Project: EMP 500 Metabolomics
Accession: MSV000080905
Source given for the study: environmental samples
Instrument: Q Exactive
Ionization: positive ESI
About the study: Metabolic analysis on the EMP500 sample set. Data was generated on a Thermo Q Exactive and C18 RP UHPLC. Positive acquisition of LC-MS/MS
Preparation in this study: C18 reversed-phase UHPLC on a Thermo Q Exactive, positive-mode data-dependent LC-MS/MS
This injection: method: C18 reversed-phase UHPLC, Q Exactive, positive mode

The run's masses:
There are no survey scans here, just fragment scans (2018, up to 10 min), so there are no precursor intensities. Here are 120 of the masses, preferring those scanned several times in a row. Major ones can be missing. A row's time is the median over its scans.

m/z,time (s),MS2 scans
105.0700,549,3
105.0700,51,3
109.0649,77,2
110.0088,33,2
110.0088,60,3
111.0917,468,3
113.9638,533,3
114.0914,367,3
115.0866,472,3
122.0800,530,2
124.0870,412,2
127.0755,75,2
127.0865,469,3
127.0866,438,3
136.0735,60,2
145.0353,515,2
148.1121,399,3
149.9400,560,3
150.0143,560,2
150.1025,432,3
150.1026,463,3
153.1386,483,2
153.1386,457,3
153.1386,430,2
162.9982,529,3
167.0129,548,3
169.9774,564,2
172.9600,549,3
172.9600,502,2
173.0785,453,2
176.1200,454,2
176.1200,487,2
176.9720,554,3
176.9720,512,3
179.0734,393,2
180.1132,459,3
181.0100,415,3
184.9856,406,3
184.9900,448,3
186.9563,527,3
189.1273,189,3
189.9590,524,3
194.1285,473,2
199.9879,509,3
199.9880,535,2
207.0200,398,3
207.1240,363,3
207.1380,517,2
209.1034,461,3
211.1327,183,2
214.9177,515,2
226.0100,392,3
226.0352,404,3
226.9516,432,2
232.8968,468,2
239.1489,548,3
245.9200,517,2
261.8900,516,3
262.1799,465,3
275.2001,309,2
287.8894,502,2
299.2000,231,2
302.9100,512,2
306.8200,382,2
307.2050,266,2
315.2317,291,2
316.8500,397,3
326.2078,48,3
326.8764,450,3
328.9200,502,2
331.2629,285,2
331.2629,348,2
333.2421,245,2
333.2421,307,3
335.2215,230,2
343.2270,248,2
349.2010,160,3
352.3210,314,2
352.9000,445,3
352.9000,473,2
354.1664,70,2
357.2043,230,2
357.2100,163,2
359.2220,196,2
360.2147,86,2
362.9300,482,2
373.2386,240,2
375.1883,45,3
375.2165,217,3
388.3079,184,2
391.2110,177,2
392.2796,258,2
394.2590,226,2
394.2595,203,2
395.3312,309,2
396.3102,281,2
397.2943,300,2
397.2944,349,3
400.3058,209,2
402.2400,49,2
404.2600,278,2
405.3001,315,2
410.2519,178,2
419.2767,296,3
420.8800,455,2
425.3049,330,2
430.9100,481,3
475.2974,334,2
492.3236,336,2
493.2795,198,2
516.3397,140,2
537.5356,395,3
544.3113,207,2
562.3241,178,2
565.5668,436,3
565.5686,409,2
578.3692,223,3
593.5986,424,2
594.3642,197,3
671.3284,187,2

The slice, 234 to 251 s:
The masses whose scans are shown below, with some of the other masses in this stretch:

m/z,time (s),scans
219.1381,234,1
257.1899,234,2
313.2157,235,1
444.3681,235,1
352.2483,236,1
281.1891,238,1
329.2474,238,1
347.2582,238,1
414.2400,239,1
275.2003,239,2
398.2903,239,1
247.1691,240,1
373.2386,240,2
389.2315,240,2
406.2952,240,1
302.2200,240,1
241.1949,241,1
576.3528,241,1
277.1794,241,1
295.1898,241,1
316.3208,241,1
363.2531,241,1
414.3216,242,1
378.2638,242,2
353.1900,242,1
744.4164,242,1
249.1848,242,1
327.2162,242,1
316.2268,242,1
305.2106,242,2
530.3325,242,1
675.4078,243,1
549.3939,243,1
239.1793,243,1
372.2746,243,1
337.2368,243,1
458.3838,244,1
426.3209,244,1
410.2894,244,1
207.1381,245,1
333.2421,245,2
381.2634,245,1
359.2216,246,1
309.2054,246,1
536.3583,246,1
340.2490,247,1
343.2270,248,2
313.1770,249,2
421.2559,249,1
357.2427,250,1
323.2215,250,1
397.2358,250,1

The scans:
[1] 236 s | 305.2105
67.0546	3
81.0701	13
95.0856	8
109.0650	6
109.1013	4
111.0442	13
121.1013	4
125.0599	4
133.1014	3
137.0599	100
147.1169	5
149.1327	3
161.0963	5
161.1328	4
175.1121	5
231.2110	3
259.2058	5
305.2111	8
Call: Ion formula C19H29O3+; adduct and structure open.
Peak assignments:
- 81.0701 = C6H9+
- 95.0856 = C7H11+
- 109.0650 = C7H9O+ loss of C12H20O2
- 109.1013 = C8H13+ loss of C11H16O3
- 111.0442 = C6H7O2+ loss of C13H22O
- 125.0599 = C7H9O2+ loss of C12H20O
- 137.0599 = C8H9O2+ loss of C11H20O
- 147.1169 = C11H15+ loss of C8H14O3
- 161.0963 = C11H13O+ loss of C8H16O2
- 175.1121 = C12H15O+ loss of C7H14O2
- 259.2058 = C18H27O+ loss of CH2O2
- 305.2111 = C19H29O3+ (precursor)

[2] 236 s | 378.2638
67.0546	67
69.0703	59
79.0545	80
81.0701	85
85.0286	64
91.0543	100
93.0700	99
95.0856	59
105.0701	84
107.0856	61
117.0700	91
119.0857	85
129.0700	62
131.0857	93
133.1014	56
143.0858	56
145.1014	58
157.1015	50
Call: Ion formula C22H36NO4+; adduct and structure open.
Peak assignments:
- 67.0546 = C5H7+
- 69.0703 = C5H9+
- 79.0545 = C6H7+
- 81.0701 = C6H9+
- 85.0286 = C4H5O2+
- 91.0543 = C7H7+
- 93.0700 = C7H9+
- 95.0856 = C7H11+
- 105.0701 = C8H9+
- 107.0856 = C8H11+
- 117.0700 = C9H9+
- 119.0857 = C9H11+
- 129.0700 = C10H9+
- 143.0858 = C11H11+
- 157.1015 = C12H13+

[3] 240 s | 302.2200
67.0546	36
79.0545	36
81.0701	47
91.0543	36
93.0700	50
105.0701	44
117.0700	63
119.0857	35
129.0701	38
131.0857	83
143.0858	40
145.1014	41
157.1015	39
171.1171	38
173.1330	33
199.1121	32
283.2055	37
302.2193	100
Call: Ion formula probably C20H29O2+. The selected precursor is its M+1 isotope peak.

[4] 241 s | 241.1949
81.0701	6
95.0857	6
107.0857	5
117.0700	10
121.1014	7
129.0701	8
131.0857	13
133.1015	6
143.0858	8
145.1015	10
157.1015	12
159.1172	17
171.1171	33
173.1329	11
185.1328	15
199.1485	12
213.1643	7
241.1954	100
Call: Ion formula C18H25+; adduct and structure open.
Peak assignments:
- 81.0701 = C6H9+ loss of C12H16
- 95.0857 = C7H11+ loss of C11H14
- 107.0857 = C8H11+ loss of C10H14
- 117.0700 = C9H9+ loss of C9H16
- 129.0701 = C10H9+ loss of C8H16
- 143.0858 = C11H11+ loss of C7H14
- 157.1015 = C12H13+ loss of C6H12
- 159.1172 = C12H15+ loss of C6H10
- 171.1171 = C13H15+ loss of C5H10
- 173.1329 = C13H17+ loss of C5H8
- 185.1328 = C14H17+ loss of C4H8
- 199.1485 = C15H19+ loss of C3H6
- 213.1643 = C16H21+ loss of C2H4
- 241.1954 = C18H25+ (precursor)

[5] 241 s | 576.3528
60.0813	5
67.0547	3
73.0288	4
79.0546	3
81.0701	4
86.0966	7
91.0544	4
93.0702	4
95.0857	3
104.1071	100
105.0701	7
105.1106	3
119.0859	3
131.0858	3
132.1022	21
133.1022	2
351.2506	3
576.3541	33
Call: Formula candidates: C32H50NO8+, score 0.61. Under C32H50NO8+: assigned product ions: 105.0701 C8H9+, 81.0701 C6H9+.

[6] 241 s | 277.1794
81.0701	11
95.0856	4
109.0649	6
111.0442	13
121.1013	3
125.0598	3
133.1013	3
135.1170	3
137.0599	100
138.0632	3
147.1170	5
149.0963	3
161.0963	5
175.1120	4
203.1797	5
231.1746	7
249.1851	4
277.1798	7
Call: Ion formula C17H25O3+; adduct and structure open.
Peak assignments:
- 81.0701 = C6H9+ loss of C11H16O3
- 109.0649 = C7H9O+ loss of C10H16O2
- 111.0442 = C6H7O2+ loss of C11H18O
- 137.0599 = C8H9O2+ loss of C9H16O
- 147.1170 = C11H15+ loss of C6H10O3
- 161.0963 = C11H13O+ loss of C6H12O2
- 175.1120 = C12H15O+ loss of C5H10O2
- 203.1797 = C15H23+ loss of C2H2O3
- 231.1746 = C16H23O+ loss of CH2O2
- 277.1798 = C17H25O3+ (precursor)

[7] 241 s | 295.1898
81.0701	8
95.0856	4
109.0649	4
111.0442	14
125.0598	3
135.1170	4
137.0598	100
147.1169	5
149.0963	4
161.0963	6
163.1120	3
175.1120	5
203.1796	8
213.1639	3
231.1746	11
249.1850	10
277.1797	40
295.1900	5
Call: Ion formula C17H27O4+; adduct and structure open.
Peak assignments:
- 81.0701 = C6H9+
- 111.0442 = C6H7O2+ loss of C11H20O2
- 135.1170 = C10H15+ loss of C7H12O4
- 137.0598 = C8H9O2+ loss of C9H18O2
- 147.1169 = C11H15+ loss of C6H12O4
- 161.0963 = C11H13O+ loss of C6H14O3
- 175.1120 = C12H15O+ loss of C5H12O3
- 203.1796 = C15H23+ loss of C2H4O4
- 231.1746 = C16H23O+ loss of CH2O2 + H2O
- 249.1850 = C16H25O2+ loss of CH2O2
- 277.1797 = C17H25O3+ loss of H2O
- 295.1900 = C17H27O4+ (precursor)

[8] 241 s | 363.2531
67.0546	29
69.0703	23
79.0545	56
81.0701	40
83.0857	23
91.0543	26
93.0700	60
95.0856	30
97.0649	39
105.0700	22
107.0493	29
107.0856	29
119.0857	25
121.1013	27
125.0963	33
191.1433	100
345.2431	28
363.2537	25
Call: Ion formula C22H35O4+; adduct and structure open.
Peak assignments:
- 67.0546 = C5H7+
- 69.0703 = C5H9+
- 79.0545 = C6H7+
- 81.0701 = C6H9+
- 83.0857 = C6H11+
- 91.0543 = C7H7+
- 93.0700 = C7H9+
- 95.0856 = C7H11+
- 97.0649 = C6H9O+
- 105.0700 = C8H9+
- 107.0493 = C7H7O+
- 107.0856 = C8H11+
- 119.0857 = C9H11+
- 125.0963 = C8H13O+
- 191.1433 = C13H19O+ loss of C9H16O3
- 345.2431 = C22H33O3+ loss of H2O
- 363.2537 = C22H35O4+ (precursor)

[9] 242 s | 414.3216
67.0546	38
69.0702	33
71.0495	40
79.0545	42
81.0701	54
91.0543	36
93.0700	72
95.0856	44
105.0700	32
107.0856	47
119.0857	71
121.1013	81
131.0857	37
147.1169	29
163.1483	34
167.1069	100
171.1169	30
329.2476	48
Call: C23H44NO5+; most likely C23H40O5 as [M+NH4]+. No structure assigned.
Peak assignments:
- 67.0546 = C5H7+
- 69.0702 = C5H9+
- 71.0495 = C4H7O+
- 79.0545 = C6H7+
- 81.0701 = C6H9+
- 91.0543 = C7H7+
- 93.0700 = C7H9+
- 95.0856 = C7H11+
- 105.0700 = C8H9+
- 107.0856 = C8H11+
- 119.0857 = C9H11+
- 147.1169 = C11H15+
- 163.1483 = C12H19+
- 167.1069 = C10H15O2+
- 171.1169 = C13H15+
- 329.2476 = C22H33O2+

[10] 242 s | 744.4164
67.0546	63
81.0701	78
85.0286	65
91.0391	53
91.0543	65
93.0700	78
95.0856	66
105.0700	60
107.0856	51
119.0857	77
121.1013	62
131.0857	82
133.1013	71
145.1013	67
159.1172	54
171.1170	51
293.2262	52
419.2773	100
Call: Ion formula probably C37H62NO14+.
Peak assignments:
- 67.0546 = C5H7+
- 81.0701 = C6H9+
- 85.0286 = C4H5O2+
- 91.0391 = C3H7O3+
- 91.0543 = C7H7+
- 93.0700 = C7H9+
- 95.0856 = C7H11+
- 105.0700 = C8H9+
- 107.0856 = C8H11+
- 119.0857 = C9H11+
- 159.1172 = C12H15+
- 171.1170 = C13H15+
- 293.2262 = C22H29+
- 419.2773 = C25H39O5+

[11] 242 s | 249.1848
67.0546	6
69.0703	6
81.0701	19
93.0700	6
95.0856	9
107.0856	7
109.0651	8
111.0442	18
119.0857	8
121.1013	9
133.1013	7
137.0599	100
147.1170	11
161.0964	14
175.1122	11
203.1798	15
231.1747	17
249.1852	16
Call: Ion formula C16H25O2+; adduct and structure open.
Peak assignments:
- 67.0546 = C5H7+ loss of C11H18O2
- 69.0703 = C5H9+ loss of C11H16O2
- 81.0701 = C6H9+ loss of C10H16O2
- 93.0700 = C7H9+ loss of C9H16O2
- 95.0856 = C7H11+ loss of C9H14O2
- 107.0856 = C8H11+ loss of C8H14O2
- 109.0651 = C7H9O+ loss of C9H16O
- 111.0442 = C6H7O2+ loss of C10H18
- 119.0857 = C9H11+ loss of C7H14O2
- 137.0599 = C8H9O2+ loss of C8H16
- 147.1170 = C11H15+ loss of C5H10O2
- 161.0964 = C11H13O+ loss of C5H12O
- 175.1122 = C12H15O+ loss of C4H10O
- 203.1798 = C15H23+ loss of CH2O2
- 231.1747 = C16H23O+ loss of H2O
- 249.1852 = C16H25O2+ (precursor)

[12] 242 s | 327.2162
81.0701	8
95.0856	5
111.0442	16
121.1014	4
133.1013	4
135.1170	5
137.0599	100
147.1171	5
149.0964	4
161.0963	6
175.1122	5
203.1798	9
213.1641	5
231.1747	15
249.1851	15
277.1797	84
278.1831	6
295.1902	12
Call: C18H31O5+; most likely C18H30O5 as [M+H]+. No structure assigned.
Chance of each structure for C18H30O5 [M+H]+:
- 11-(2-methoxy-3,4-dimethyl-5-oxofuran-2-yl)undecanoic acid, COC1(CCCCCCCCCCC(=O)O)OC(=O)C(C)=C1C (41%)
- COC(=O)CCCCCCCCCCC1(O)OC(=O)C(C)=C1C (11%)
- not listed (48%)
Peak assignments:
- 81.0701 = C6H9+
- 95.0856 = C7H11+
- 111.0442 = C6H7O2+
- 135.1170 = C10H15+ loss of C8H16O5
- 137.0599 = C8H9O2+ loss of C10H22O3
- 147.1171 = C11H15+ loss of C7H16O5
- 149.0964 = C10H13O+ loss of C8H18O4
- 161.0963 = C11H13O+
- 175.1122 = C12H15O+
- 203.1798 = C15H23+ loss of C3H8O5
- 213.1641 = C16H21+
- 231.1747 = C16H23O+
- 249.1851 = C16H25O2+ loss of C2H6O3
- 277.1797 = C17H25O3+
- 295.1902 = C17H27O4+ loss of CH4O

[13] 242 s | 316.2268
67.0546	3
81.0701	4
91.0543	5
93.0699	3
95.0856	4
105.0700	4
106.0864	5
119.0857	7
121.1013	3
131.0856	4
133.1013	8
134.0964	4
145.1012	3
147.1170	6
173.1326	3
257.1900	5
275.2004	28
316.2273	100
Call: Ion formula C20H30NO2+; adduct and structure open.
Peak assignments:
- 67.0546 = C5H7+
- 81.0701 = C6H9+
- 91.0543 = C7H7+
- 93.0699 = C7H9+
- 95.0856 = C7H11+
- 105.0700 = C8H9+
- 106.0864 = C4H12NO2+
- 119.0857 = C9H11+ loss of C11H19NO2
- 134.0964 = C9H12N+ loss of C11H18O2
- 147.1170 = C11H15+ loss of C9H15NO2
- 173.1326 = C13H17+ loss of C7H13NO2
- 257.1900 = C18H25O+ loss of C2H5NO
- 275.2004 = C18H27O2+ loss of C2H3N
- 316.2273 = C20H30NO2+ (precursor)

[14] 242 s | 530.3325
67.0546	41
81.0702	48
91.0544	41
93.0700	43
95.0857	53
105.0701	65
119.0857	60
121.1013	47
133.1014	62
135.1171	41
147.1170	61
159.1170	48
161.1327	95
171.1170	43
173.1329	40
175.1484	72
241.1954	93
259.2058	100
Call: C27H48NO9+; most likely C27H44O9 as [M+NH4]+. No structure assigned.
Peak assignments:
- 67.0546 = C5H7+
- 81.0702 = C6H9+
- 91.0544 = C7H7+
- 93.0700 = C7H9+
- 95.0857 = C7H11+
- 105.0701 = C8H9+
- 119.0857 = C9H11+
- 135.1171 = C10H15+
- 147.1170 = C11H15+
- 159.1170 = C12H15+
- 161.1327 = C12H17+
- 171.1170 = C13H15+
- 173.1329 = C13H17+
- 175.1484 = C13H19+
- 241.1954 = C18H25+
- 259.2058 = C18H27O+

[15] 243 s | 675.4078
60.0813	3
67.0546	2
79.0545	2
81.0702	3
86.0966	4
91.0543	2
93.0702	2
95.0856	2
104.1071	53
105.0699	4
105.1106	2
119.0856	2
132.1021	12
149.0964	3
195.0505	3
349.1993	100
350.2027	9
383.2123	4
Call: Elutes with scan 12, and together they fit one molecule, C18H30O5, as [M+H]+ there and [2M+Na]+ here. So this ion is probably C36H60NaO10+.

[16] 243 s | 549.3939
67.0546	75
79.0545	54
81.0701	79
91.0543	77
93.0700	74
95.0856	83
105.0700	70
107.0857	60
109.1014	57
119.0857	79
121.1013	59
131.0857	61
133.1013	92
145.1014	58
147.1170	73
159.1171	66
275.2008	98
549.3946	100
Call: The ion at 275.2008 would be the monomer if this is a proton-bound dimer. Formula candidates: C36H53O4+, score 0.60; C28H57N2O6S+, score 0.24. Under C36H53O4+: peaks explained: 275.2008 C18H27O2+, 159.1171 C12H15+, 147.1170 C11H15+, 119.0857 C9H11+, 109.1014 C8H13+, 107.0857 C8H11+, 105.0700 C8H9+, 95.0856 C7H11+, 93.0700 C7H9+, 91.0543 C7H7+, 81.0701 C6H9+, 79.0545 C6H7+, 67.0546 C5H7+.

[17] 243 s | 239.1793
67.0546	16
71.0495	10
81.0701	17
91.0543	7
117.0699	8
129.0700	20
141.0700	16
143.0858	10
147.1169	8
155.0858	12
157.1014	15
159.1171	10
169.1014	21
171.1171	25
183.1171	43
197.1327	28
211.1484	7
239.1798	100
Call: Ion formula C18H23+; adduct and structure open.
Peak assignments:
- 67.0546 = C5H7+ loss of C13H16
- 81.0701 = C6H9+ loss of C12H14
- 91.0543 = C7H7+ loss of C11H16
- 117.0699 = C9H9+ loss of C9H14
- 129.0700 = C10H9+ loss of C8H14
- 141.0700 = C11H9+ loss of C7H14
- 143.0858 = C11H11+ loss of C7H12
- 147.1169 = C11H15+ loss of C7H8
- 155.0858 = C12H11+ loss of C6H12
- 157.1014 = C12H13+ loss of C6H10
- 159.1171 = C12H15+ loss of C6H8
- 169.1014 = C13H13+ loss of C5H10
- 171.1171 = C13H15+ loss of C5H8
- 183.1171 = C14H15+ loss of C4H8
- 197.1327 = C15H17+ loss of C3H6
- 211.1484 = C16H19+ loss of C2H4
- 239.1798 = C18H23+ (precursor)

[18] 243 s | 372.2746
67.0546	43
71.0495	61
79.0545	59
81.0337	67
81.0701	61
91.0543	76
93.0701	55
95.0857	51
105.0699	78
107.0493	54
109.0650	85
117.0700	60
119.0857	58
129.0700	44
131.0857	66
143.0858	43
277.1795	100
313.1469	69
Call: Ion formula probably C20H38NO5+.
Peak assignments:
- 67.0546 = C5H7+
- 71.0495 = C4H7O+
- 79.0545 = C6H7+
- 81.0337 = C5H5O+
- 81.0701 = C6H9+
- 91.0543 = C7H7+
- 93.0701 = C7H9+
- 95.0857 = C7H11+
- 105.0699 = C8H9+
- 107.0493 = C7H7O+
- 109.0650 = C7H9O+
- 117.0700 = C9H9+
- 119.0857 = C9H11+
- 129.0700 = C10H9+
- 143.0858 = C11H11+
- 277.1795 = C17H25O3+

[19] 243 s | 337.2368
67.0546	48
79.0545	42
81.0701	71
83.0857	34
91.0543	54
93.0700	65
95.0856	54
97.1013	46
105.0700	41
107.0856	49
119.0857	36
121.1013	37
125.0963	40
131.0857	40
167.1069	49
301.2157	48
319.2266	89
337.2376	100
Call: Ion formula C20H33O4+; adduct and structure open.
Peak assignments:
- 67.0546 = C5H7+
- 79.0545 = C6H7+
- 81.0701 = C6H9+
- 83.0857 = C6H11+
- 91.0543 = C7H7+
- 93.0700 = C7H9+
- 95.0856 = C7H11+
- 97.1013 = C7H13+
- 105.0700 = C8H9+
- 107.0856 = C8H11+
- 119.0857 = C9H11+
- 125.0963 = C8H13O+
- 167.1069 = C10H15O2+ loss of C10H18O2
- 301.2157 = C20H29O2+ loss of 2 H2O
- 319.2266 = C20H31O3+ loss of H2O
- 337.2376 = C20H33O4+ (precursor)

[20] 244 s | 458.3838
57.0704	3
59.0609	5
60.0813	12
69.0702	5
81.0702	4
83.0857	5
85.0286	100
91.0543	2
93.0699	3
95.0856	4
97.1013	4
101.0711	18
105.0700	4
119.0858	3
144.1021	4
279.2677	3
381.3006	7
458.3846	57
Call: [M+H]+ of CAR 19:0;O, C26H51NO5 (rule-based lipid annotation).
Peak assignments:
- 60.0813 = C3H10N+
- 69.0702 = C5H9+
- 81.0702 = C6H9+
- 83.0857 = C6H11+
- 85.0286 = C4H5O2+
- 95.0856 = C7H11+
- 97.1013 = C7H13+
- 105.0700 = C8H9+
- 381.3006 = C23H41O4+
- 458.3846 = C26H52NO5+ (precursor)

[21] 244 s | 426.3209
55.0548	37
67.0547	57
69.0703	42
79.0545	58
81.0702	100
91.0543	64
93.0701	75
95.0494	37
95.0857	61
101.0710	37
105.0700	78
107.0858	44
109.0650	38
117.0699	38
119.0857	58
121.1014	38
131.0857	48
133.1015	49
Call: C24H44NO5+; most likely C24H40O5 as [M+NH4]+. No structure assigned.
Peak assignments:
- 55.0548 = C4H7+
- 67.0547 = C5H7+
- 69.0703 = C5H9+
- 79.0545 = C6H7+
- 81.0702 = C6H9+
- 91.0543 = C7H7+
- 93.0701 = C7H9+
- 95.0494 = C6H7O+
- 95.0857 = C7H11+
- 105.0700 = C8H9+
- 107.0858 = C8H11+
- 109.0650 = C7H9O+
- 117.0699 = C9H9+
- 119.0857 = C9H11+

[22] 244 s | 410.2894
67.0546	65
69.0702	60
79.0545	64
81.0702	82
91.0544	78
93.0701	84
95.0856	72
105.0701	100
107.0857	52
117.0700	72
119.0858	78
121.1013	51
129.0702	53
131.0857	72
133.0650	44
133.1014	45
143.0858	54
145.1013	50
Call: Ion formula C23H40NO5+; adduct and structure open.
Peak assignments:
- 67.0546 = C5H7+
- 69.0702 = C5H9+
- 79.0545 = C6H7+
- 81.0702 = C6H9+
- 91.0544 = C7H7+
- 93.0701 = C7H9+
- 95.0856 = C7H11+
- 105.0701 = C8H9+
- 107.0857 = C8H11+
- 117.0700 = C9H9+
- 119.0858 = C9H11+
- 129.0702 = C10H9+
- 133.0650 = C9H9O+
- 143.0858 = C11H11+

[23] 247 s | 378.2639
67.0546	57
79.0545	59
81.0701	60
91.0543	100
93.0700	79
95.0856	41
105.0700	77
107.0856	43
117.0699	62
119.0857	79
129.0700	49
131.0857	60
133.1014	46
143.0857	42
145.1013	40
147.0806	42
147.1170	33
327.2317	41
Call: Ion formula C22H36NO4+; adduct and structure open.
Peak assignments:
- 67.0546 = C5H7+
- 79.0545 = C6H7+
- 81.0701 = C6H9+
- 91.0543 = C7H7+
- 93.0700 = C7H9+
- 95.0856 = C7H11+
- 105.0700 = C8H9+
- 107.0856 = C8H11+
- 117.0699 = C9H9+
- 119.0857 = C9H11+
- 129.0700 = C10H9+
- 143.0857 = C11H11+
- 147.0806 = C10H11O+
- 147.1170 = C11H15+

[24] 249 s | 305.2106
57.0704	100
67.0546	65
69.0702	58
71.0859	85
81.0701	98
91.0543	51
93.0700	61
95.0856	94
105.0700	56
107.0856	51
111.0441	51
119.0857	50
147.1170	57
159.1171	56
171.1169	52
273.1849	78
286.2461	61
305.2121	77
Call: Ion formula C19H29O3+; adduct and structure open.
Peak assignments:
- 57.0704 = C4H9+
- 67.0546 = C5H7+
- 69.0702 = C5H9+
- 71.0859 = C5H11+
- 81.0701 = C6H9+
- 91.0543 = C7H7+
- 93.0700 = C7H9+
- 95.0856 = C7H11+
- 105.0700 = C8H9+
- 107.0856 = C8H11+ loss of C11H18O3
- 111.0441 = C6H7O2+ loss of C13H22O
- 119.0857 = C9H11+ loss of C10H18O3
- 147.1170 = C11H15+ loss of C8H14O3
- 159.1171 = C12H15+ loss of C7H14O3
- 171.1169 = C13H15+ loss of C6H14O3
- 273.1849 = C18H25O2+ loss of CH4O
- 305.2121 = C19H29O3+ (precursor)

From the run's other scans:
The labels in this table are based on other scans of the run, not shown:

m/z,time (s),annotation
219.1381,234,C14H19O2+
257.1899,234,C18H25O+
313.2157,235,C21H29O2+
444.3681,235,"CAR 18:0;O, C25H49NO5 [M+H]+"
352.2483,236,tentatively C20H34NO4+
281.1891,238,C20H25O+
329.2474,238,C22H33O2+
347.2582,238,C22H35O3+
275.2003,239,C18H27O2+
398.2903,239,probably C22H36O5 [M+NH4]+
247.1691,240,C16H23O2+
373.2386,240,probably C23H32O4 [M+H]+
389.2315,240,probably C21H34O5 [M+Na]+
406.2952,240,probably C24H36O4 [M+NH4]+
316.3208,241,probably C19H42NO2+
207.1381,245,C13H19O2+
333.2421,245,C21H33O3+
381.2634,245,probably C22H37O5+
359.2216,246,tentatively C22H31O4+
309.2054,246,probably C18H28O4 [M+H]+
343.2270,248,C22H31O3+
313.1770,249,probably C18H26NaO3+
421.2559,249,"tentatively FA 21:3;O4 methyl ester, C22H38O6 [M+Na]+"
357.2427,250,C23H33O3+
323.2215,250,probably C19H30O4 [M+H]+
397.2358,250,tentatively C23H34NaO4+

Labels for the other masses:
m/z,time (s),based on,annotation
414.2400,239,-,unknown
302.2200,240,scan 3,perhaps an isotope peak of C20H29O2+
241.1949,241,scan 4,C18H25+
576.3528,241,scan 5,unknown
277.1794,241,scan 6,C17H25O3+
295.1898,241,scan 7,C17H27O4+
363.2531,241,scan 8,C22H35O4+
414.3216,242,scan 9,probably C23H40O5 [M+NH4]+
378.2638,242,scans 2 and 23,C22H36NO4+
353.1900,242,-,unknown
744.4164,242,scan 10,tentatively C37H62NO14+
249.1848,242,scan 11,C16H25O2+
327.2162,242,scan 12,probably C18H30O5 [M+H]+
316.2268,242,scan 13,C20H30NO2+
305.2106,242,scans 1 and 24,C19H29O3+
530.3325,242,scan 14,probably C27H44O9 [M+NH4]+
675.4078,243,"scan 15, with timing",probably [2M+Na]+ of the molecule that gives 327.2162 (C18H30O5)
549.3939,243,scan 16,unknown
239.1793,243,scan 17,C18H23+
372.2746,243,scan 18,tentatively C20H38NO5+
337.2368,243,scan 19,C20H33O4+
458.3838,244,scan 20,"CAR 19:0;O, C26H51NO5 [M+H]+"
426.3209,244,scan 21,probably C24H40O5 [M+NH4]+
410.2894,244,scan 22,C23H40NO5+
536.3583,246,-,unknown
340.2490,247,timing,probably [M+NH4]+ of the molecule that gives 323.2215 (C19H30O4)

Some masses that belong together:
- At 242 s, 2 masses probably come from one molecule, C18H30O5: 327.2162 [M+H]+ and 675.4078 [2M+Na]+.
- At 250 s, 2 masses probably come from one molecule, C19H30O4: 323.2215 [M+H]+ and 340.2490 [M+NH4]+.